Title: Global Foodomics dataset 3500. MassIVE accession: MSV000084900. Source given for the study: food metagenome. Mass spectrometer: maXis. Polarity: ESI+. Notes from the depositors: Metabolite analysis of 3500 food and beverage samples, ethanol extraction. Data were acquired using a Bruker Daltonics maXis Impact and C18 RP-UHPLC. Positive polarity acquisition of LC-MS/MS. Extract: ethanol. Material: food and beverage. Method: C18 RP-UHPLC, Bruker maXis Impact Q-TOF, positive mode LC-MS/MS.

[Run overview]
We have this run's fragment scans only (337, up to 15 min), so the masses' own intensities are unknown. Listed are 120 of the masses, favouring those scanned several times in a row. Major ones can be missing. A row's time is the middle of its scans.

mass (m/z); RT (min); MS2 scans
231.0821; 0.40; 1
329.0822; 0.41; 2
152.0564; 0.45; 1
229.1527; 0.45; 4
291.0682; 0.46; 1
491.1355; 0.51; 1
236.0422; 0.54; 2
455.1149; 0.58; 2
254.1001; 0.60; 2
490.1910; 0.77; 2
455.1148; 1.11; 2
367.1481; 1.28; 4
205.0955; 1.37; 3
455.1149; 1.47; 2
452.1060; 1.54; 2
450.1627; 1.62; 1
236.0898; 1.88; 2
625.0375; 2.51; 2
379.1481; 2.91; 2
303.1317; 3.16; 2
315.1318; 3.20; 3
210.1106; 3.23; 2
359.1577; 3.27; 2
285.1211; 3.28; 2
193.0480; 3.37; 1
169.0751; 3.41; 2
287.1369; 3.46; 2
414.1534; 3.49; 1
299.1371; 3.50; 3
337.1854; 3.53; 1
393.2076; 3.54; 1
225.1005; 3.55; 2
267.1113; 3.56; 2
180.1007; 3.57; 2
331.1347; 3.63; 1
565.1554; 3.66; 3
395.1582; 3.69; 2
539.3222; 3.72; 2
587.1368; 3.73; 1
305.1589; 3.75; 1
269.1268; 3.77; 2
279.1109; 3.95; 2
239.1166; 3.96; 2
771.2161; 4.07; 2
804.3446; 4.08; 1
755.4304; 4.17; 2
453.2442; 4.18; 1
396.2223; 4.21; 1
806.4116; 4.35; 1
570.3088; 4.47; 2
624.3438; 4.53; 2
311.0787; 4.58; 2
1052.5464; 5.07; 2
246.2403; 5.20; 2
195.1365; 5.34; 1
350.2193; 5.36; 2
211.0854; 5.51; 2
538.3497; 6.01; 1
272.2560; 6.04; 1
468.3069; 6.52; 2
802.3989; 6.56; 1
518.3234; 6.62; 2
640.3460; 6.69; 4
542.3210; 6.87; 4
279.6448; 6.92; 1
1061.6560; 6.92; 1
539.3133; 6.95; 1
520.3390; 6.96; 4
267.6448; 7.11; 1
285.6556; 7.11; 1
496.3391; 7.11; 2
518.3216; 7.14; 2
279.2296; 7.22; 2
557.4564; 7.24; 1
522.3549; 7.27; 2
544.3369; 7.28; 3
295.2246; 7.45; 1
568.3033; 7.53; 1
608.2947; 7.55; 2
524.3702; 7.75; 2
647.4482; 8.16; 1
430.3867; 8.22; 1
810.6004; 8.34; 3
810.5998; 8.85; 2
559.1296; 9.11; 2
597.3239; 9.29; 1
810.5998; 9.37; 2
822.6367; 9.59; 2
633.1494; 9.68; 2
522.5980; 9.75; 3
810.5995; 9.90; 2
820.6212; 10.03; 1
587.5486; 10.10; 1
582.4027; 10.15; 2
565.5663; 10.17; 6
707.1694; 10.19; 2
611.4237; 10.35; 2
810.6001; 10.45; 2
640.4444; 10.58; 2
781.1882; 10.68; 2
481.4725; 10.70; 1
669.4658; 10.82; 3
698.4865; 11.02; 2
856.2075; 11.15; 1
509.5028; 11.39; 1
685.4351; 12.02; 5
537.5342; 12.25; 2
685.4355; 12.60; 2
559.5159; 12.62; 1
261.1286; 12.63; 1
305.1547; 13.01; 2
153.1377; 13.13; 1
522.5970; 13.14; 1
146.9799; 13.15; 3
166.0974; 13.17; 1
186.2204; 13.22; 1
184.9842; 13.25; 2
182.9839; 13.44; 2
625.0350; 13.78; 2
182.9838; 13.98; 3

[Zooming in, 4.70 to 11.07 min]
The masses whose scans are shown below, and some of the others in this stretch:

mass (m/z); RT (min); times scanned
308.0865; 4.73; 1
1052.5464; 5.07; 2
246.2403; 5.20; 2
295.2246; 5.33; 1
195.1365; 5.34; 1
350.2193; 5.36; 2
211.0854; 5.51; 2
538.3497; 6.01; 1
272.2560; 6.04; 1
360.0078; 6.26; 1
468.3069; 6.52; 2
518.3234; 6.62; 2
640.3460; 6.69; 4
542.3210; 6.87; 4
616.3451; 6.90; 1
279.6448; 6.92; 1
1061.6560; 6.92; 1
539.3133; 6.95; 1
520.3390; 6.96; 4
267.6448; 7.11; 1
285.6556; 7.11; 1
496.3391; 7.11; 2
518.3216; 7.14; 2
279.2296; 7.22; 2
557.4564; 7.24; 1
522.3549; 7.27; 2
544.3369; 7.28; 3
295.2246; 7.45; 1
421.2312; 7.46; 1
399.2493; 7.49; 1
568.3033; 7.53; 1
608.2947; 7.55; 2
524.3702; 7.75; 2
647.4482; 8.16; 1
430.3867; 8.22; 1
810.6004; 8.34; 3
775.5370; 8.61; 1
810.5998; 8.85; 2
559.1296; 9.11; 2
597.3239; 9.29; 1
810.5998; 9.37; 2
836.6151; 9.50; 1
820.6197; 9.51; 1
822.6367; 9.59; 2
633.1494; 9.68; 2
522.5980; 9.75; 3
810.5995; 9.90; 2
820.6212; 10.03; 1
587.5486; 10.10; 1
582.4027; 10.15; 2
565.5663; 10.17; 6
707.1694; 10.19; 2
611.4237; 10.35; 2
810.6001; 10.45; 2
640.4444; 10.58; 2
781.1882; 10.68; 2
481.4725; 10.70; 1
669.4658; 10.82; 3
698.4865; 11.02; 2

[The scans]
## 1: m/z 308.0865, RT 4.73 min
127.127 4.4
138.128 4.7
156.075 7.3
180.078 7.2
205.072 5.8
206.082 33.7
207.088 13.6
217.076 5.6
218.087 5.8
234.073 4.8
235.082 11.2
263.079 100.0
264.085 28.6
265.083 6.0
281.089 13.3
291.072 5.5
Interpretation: Tentative formulas, best first: C13H14N3O6+ 0.58. The first would be C13H13N3O6 as [M+H]+. Assuming C13H14N3O6+: fragments: 206.082 C11H12NO3+, 180.078 C8H10N3O2+, 156.075 C6H10N3O2+.

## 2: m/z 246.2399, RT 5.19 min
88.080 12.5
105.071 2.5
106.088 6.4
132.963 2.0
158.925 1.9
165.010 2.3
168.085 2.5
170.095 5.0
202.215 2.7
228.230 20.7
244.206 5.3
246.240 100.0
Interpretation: Composition C14H32NO2+; not identified further. This scan alone may not settle the call.

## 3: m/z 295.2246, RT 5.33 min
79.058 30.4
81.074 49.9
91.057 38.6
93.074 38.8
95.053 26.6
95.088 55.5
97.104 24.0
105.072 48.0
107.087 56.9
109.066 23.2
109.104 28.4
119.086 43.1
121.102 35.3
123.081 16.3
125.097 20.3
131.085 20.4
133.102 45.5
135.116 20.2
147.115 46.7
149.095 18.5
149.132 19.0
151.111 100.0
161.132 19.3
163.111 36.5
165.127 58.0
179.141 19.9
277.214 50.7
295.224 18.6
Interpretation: C18H31O3+; most likely C18H30O3 as [M+H]+. No structure assigned. (p = 0.94).
Peak formulas, by exact mass:
- 107.087: C8H11+ (C10H20O3 lost)
- 109.066: C7H9O+ (C11H22O2 lost)
- 119.086: C9H11+ (C9H20O3 lost)
- 121.102: C9H13+ (C9H18O3 lost)
- 123.081: C8H11O+ (C10H20O2 lost)
- 125.097: C8H13O+ (C10H18O2 lost)
- 131.085: C10H11+
- 133.102: C10H13+ (C8H18O3 lost)
- 135.116: C10H15+ (C8H16O3 lost)
- 147.115: C11H15+ (C7H16O3 lost)
- 149.095: C10H13O+ (C8H18O2 lost)
- 149.132: C11H17+ (C7H14O3 lost)
- 151.111: C10H15O+ (C8H16O2 lost)
- 161.132: C12H17+ (C6H14O3 lost)
- 163.111: C11H15O+ (C7H16O2 lost)
- 165.127: C11H17O+ (C7H14O2 lost)
- 179.141: C12H19O+ (C6H12O2 lost)
- 277.214: C18H29O2+ (H2O lost)
- 295.224: precursor

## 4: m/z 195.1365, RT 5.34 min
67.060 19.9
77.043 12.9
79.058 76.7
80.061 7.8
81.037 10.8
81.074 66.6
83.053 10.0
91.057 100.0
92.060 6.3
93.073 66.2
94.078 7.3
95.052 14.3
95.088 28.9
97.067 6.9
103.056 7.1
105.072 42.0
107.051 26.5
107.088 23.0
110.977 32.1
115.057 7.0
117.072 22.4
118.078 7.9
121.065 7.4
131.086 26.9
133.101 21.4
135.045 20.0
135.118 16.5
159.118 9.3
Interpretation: Unassigned.

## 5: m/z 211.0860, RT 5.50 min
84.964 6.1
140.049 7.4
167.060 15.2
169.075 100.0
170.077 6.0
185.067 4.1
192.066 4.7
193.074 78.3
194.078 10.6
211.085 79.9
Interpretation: C13H10N2O, seen as [M+H]+. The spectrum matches 1-acetyl beta carboline, CC(=O)c1nccc2c1[nH]c1ccccc12 (MSI level 2).
Peak formulas, by exact mass:
- 167.060: C11H7N2+ (C2H4O lost)
- 169.075: C11H9N2+ (C2H2O lost)
- 193.074: C13H9N2+ (H2O lost)
- 211.085: precursor

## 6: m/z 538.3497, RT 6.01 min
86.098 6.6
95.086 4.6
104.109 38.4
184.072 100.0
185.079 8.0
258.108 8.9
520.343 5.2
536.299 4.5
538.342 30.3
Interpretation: Likely the lipid LPC 18:1;O (C26H52NO8P, [M+H]+). (p = 0.89).
Peak formulas, by exact mass:
- 86.098: C5H12N+
- 95.086: C7H11+
- 104.109: C5H14NO+
- 184.072: C5H15NO4P+
- 258.108: C8H21NO6P+
- 520.343: C26H51NO7P+ (H2O lost)

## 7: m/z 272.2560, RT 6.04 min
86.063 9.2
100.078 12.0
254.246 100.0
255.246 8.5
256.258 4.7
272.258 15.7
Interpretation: C16H34NO2+; most likely C16H33NO2 as [M+H]+. No structure assigned. (p = 0.98).
Peak formulas, by exact mass:
- 254.246: C16H32NO+ (H2O lost)
- 272.258: precursor

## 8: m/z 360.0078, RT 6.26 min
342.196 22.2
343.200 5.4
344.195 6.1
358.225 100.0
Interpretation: Ion formula probably C13H11N3NaO4S2+. Some main peaks are unassigned, so the spectrum may be mixed.

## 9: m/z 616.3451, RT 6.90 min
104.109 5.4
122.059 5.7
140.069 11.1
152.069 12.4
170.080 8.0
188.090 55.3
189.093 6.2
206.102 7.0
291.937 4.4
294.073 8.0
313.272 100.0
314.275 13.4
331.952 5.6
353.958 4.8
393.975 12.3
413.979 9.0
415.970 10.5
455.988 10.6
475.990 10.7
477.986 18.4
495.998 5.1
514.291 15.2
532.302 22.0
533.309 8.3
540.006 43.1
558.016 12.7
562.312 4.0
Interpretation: C27H55NO12P+; most likely C27H54NO12P as [M+H]+. No structure assigned. (p = 0.88). Class: Glycerophospholipids.
Peak formulas, by exact mass:
- 122.059: C7H8NO+
- 140.069: C7H10NO2+
- 152.069: C8H10NO2+
- 170.080: C8H12NO3+
- 188.090: C8H14NO4+
- 206.102: C8H16NO5+
- 313.272: C19H37O3+
- 532.302: C26H47NO8P+
- 533.309: C23H50O11P+ (C4H5NO lost)
- 562.312: C27H49NO9P+ (3 H2O lost)
Possible structures for C27H54NO12P [M+H]+ (probability):
- CCCCCCCCCCCCCCCC(=O)OCC(O)COP(=O)(O)OCCNCC1(O)OCC(O)C(O)C1O (41%)
- CCCCCCCCCCCCCCCC(=O)OC(CO)COP(=O)(O)OCCNCC1(O)OCC(O)C(O)C1O (13%)
- something else (46%)

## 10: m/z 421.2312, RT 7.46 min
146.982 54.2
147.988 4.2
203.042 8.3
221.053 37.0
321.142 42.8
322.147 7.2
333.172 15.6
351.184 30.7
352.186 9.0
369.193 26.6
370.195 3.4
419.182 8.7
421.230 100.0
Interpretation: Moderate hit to Tri(butoxyethyl)phosphate, O=P(OCCOCCCC)(OCCOCCCC)OCCOCCCC; C18H39O7P as [M+Na]+. The formula is firmer than the structure. Class: Organic phosphoric acids and derivatives.
Peak formulas, by exact mass:
- 203.042: C6H13NaO4P+
- 321.142: C12H27NaO6P+ (C6H12O lost)
- 421.230: precursor

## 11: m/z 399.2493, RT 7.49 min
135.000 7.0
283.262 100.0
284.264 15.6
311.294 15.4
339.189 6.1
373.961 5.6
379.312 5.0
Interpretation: Comes out with scan 10, and together they fit one molecule, C18H39O7P, as [M+Na]+ there and [M+H]+ here. The ion is then C18H40O7P+.

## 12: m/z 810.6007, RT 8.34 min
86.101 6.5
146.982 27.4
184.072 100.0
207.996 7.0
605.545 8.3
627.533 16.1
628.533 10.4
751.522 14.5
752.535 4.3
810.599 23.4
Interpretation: Composition C44H86NNaO8P+; not identified further. (p = 0.95). Class: Glycerophospholipids.
Peak formulas, by exact mass:
- 146.982: C2H5NaO4P+
- 751.522: C41H77NaO8P+ (C3H9N lost)
- 810.599: precursor

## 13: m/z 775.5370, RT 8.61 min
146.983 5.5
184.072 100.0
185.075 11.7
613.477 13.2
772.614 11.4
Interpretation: Likely the lipid SM 39:8;O3 (C44H75N2O7P, [M+H]+). (p = 0.78).
Peak formulas, by exact mass:
- 146.983: C4H4O4P+
- 184.072: C5H15NO4P+

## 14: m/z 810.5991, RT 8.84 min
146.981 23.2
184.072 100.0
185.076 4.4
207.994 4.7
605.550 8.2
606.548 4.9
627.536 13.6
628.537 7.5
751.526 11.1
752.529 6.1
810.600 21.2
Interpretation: Composition C44H86NNaO8P+; not identified further. (p = 0.95). Class: Glycerophospholipids.
Peak formulas, by exact mass:
- 146.981: C2H5NaO4P+
- 751.526: C41H77NaO8P+ (C3H9N lost)
- 810.600: precursor

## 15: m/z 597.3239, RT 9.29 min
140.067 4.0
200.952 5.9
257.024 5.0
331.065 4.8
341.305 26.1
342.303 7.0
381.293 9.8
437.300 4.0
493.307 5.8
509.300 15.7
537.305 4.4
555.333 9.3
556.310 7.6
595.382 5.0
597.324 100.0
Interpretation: C29H50NaO11+; most likely C29H50O11 as [M+Na]+. No structure assigned. (p = 0.87). Class: Carboxylic acids and derivatives. This scan alone may not settle the call.
Peak formulas, by exact mass:
- 341.305: C21H41O3+
- 381.293: C21H42NaO4+
- 493.307: C24H45O10+ (C5H5NaO lost)
- 509.300: C24H45O11+ (C5H5Na lost)
- 597.324: precursor
Possible structures for C29H50O11 [M+Na]+ (probability):
- CCCCCCCCCCCCCCCCCC(=O)OCC(O)COC(=O)C(OC(C)=O)C(OC(C)=O)C(=O)O (22%)
- CCCCCCCCCCCCCCCCCC(=O)OCC(O)COC(=O)C(OC(C)=O)C(OCC=O)C(=O)O (8%)
- CCCCCCCCCCCCCCCCCC(=O)OCC(CO)OC(=O)C(OC(C)=O)C(OC(C)=O)C(=O)O (5%)
- something else (65%)

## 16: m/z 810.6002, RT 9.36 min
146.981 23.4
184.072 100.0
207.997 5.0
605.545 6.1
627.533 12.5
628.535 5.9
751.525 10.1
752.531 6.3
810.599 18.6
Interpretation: Composition C44H86NNaO8P+; not identified further. (p = 0.95). Class: Glycerophospholipids.
Peak formulas, by exact mass:
- 146.981: C2H5NaO4P+
- 751.525: C41H77NaO8P+ (C3H9N lost)
- 810.599: precursor

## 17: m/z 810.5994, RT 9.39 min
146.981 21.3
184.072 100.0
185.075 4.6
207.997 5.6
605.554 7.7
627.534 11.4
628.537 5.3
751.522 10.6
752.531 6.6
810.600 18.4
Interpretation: Composition C44H86NNaO8P+; not identified further. (p = 0.95). Class: Glycerophospholipids.
Peak formulas, by exact mass:
- 146.981: C2H5NaO4P+
- 751.522: C41H77NaO8P+ (C3H9N lost)
- 810.600: precursor

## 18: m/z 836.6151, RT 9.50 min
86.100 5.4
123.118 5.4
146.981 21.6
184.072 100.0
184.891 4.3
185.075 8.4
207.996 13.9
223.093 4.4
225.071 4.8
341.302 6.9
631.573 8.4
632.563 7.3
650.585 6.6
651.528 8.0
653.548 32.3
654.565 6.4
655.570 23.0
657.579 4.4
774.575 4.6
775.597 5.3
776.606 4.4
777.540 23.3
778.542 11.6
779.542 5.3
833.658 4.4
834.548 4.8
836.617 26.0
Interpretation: Ion formula probably C46H88NNaO8P+. Another ion of the same compound would help confirm this. (p = 0.90).
Peak formulas, by exact mass:
- 123.118: C9H15+
- 146.981: C2H5NaO4P+
- 223.093: C10H16NaO4+
- 341.302: C21H41O3+
- 777.540: C43H79NaO8P+ (C3H9N lost)
- 836.617: precursor

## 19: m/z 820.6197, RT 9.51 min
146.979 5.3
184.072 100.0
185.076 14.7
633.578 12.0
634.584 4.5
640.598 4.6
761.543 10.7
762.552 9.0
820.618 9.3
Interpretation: C48H87NO7P+; most likely C48H86NO7P as [M+H]+. No structure assigned. (p = 0.80). Class: Glycerophospholipids.
Peak formulas, by exact mass:
- 184.072: C5H15NO4P+
- 761.543: C45H78O7P+ (C3H9N lost)
- 820.618: precursor

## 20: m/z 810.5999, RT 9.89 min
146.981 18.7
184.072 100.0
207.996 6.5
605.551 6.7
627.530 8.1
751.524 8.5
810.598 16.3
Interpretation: Composition C44H86NNaO8P+; not identified further. (p = 0.95). Class: Glycerophospholipids.
Peak formulas, by exact mass:
- 146.981: C2H5NaO4P+
- 751.524: C41H77NaO8P+ (C3H9N lost)
- 810.598: precursor

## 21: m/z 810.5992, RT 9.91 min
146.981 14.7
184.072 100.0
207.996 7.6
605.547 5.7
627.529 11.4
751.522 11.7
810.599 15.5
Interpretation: Composition C44H86NNaO8P+; not identified further. (p = 0.95). Class: Glycerophospholipids.
Peak formulas, by exact mass:
- 146.981: C2H5NaO4P+
- 751.522: C41H77NaO8P+ (C3H9N lost)
- 810.599: precursor

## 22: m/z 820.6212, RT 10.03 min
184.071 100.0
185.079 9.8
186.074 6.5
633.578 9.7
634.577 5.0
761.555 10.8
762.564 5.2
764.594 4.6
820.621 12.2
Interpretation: C48H87NO7P+; most likely C48H86NO7P as [M+H]+. No structure assigned. (p = 0.78). Class: Glycerophospholipids.
Peak formulas, by exact mass:
- 184.071: C5H15NO4P+
- 185.079: C9H13O4+
- 634.577: C40H76NO4+ (C8H11O3P lost)
- 761.555: C45H78O7P+ (C3H9N lost)
- 764.594: C45H83NO6P+ (C3H4O lost)
- 820.621: precursor

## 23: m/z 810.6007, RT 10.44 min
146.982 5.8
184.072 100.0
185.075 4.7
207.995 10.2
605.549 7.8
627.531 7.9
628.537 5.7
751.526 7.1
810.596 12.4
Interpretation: Composition C44H86NNaO8P+; not identified further. (p = 0.95). Class: Glycerophospholipids.
Peak formulas, by exact mass:
- 146.982: C2H5NaO4P+
- 751.526: C41H77NaO8P+ (C3H9N lost)
- 810.596: precursor

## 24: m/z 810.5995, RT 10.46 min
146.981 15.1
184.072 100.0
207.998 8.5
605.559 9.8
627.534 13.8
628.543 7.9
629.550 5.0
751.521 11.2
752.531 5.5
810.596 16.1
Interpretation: Composition C44H86NNaO8P+; not identified further. (p = 0.95).
Peak formulas, by exact mass:
- 146.981: C2H5NaO4P+
- 207.998: C3H8NNaO6P+
- 751.521: C41H77NaO8P+ (C3H9N lost)
- 810.596: precursor

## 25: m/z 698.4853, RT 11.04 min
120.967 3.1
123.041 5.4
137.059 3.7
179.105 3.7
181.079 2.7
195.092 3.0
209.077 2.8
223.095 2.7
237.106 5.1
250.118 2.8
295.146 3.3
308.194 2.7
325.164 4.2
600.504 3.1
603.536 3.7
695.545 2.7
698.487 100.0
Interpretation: Ion formula probably C39H70O8P+. What was isolated is the M+1 isotope of that ion. (p = 0.51)

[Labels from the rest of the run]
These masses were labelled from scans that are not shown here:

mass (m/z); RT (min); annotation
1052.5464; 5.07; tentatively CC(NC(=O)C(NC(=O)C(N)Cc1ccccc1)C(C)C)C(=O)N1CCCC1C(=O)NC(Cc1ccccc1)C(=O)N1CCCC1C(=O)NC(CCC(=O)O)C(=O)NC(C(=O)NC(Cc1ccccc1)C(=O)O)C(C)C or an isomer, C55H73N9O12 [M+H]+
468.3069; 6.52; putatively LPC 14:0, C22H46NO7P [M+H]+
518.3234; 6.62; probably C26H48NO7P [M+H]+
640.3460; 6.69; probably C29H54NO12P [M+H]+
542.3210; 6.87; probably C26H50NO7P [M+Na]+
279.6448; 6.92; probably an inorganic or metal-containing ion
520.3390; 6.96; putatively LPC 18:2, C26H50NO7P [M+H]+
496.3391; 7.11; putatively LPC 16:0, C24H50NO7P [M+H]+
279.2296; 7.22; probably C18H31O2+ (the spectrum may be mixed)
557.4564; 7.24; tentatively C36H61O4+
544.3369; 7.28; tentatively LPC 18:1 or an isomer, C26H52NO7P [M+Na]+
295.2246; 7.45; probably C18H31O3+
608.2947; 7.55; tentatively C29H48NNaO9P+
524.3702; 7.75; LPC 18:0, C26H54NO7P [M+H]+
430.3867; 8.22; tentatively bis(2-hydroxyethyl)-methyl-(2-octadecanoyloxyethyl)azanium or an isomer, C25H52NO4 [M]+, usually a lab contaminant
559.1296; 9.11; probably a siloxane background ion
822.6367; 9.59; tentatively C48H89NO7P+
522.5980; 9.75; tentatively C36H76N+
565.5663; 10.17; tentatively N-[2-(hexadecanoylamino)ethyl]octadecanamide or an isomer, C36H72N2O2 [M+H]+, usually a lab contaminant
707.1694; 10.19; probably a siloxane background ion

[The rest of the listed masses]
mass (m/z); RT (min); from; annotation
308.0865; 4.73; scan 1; unassigned
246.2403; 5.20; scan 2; probably C14H32NO2+
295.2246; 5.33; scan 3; probably C18H30O3 [M+H]+
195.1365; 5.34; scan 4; unassigned
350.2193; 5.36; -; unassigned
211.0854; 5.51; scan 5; putatively 1-acetyl beta carboline, C13H10N2O [M+H]+
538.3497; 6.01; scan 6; likely LPC 18:1;O, C26H52NO8P [M+H]+
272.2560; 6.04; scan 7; probably C16H33NO2 [M+H]+
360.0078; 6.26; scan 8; tentatively C13H11N3NaO4S2+ (the spectrum may be mixed)
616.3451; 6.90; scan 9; probably C27H54NO12P [M+H]+
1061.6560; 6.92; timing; probably [2M+Na]+ of the molecule that gives 520.3390 (putatively LPC 18:2)
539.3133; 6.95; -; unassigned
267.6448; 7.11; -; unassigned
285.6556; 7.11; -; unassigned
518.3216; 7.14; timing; probably [M+Na]+ of the molecule that gives 496.3391 (putatively LPC 16:0)
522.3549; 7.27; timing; probably [M+H]+ of the molecule that gives 544.3369 (tentatively LPC 18:1 or an isomer)
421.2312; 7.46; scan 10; tentatively Tri(butoxyethyl)phosphate or an isomer, C18H39O7P [M+Na]+, usually a lab contaminant
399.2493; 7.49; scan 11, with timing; probably [M+H]+ of the molecule that gives 421.2312 (tentatively Tri(butoxyethyl)phosphate or an isomer), usually a lab contaminant
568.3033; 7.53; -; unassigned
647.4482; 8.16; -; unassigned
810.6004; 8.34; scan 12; C44H86NNaO8P+
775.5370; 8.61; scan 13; likely SM 39:8;O3, C44H75N2O7P [M+H]+
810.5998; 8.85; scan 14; C44H86NNaO8P+
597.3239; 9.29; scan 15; probably C29H50O11 [M+Na]+
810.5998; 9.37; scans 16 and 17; C44H86NNaO8P+
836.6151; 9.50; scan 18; tentatively C46H88NNaO8P+
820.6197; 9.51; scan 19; probably C48H86NO7P [M+H]+
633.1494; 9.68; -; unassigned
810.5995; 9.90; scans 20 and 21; C44H86NNaO8P+
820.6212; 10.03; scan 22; probably C48H86NO7P [M+H]+
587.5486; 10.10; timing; probably [M+Na]+ of the molecule that gives 565.5663 (tentatively N-[2-(hexadecanoylamino)ethyl]octadecanamide or an isomer), usually a lab contaminant
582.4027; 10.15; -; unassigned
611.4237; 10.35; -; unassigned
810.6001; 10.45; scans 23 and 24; C44H86NNaO8P+
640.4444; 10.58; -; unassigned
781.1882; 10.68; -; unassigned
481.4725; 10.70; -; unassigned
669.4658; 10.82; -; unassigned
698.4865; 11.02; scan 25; perhaps an isotope peak of C39H70O8P+

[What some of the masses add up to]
- At 6.96 min, 2 masses probably come from one molecule, putatively LPC 18:2 (C26H50NO7P): 520.3390 [M+H]+ and 1061.6560 [2M+Na]+.
- At 7.11 min, 2 masses probably come from one molecule, putatively LPC 16:0 (C24H50NO7P): 496.3391 [M+H]+ and 518.3216 [M+Na]+.
- At 7.28 min, 2 masses probably come from one molecule, tentatively LPC 18:1 or an isomer (C26H52NO7P): 544.3369 [M+Na]+ and 522.3549 [M+H]+.
- At 7.46 min, 2 masses probably come from one molecule, tentatively Tri(butoxyethyl)phosphate or an isomer (C18H39O7P), usually a lab contaminant: 421.2312 [M+Na]+ and 399.2493 [M+H]+.
- At 10.17 min, 2 masses probably come from one molecule, tentatively N-[2-(hexadecanoylamino)ethyl]octadecanamide or an isomer (C36H72N2O2), usually a lab contaminant: 565.5663 [M+H]+ and 587.5486 [M+Na]+.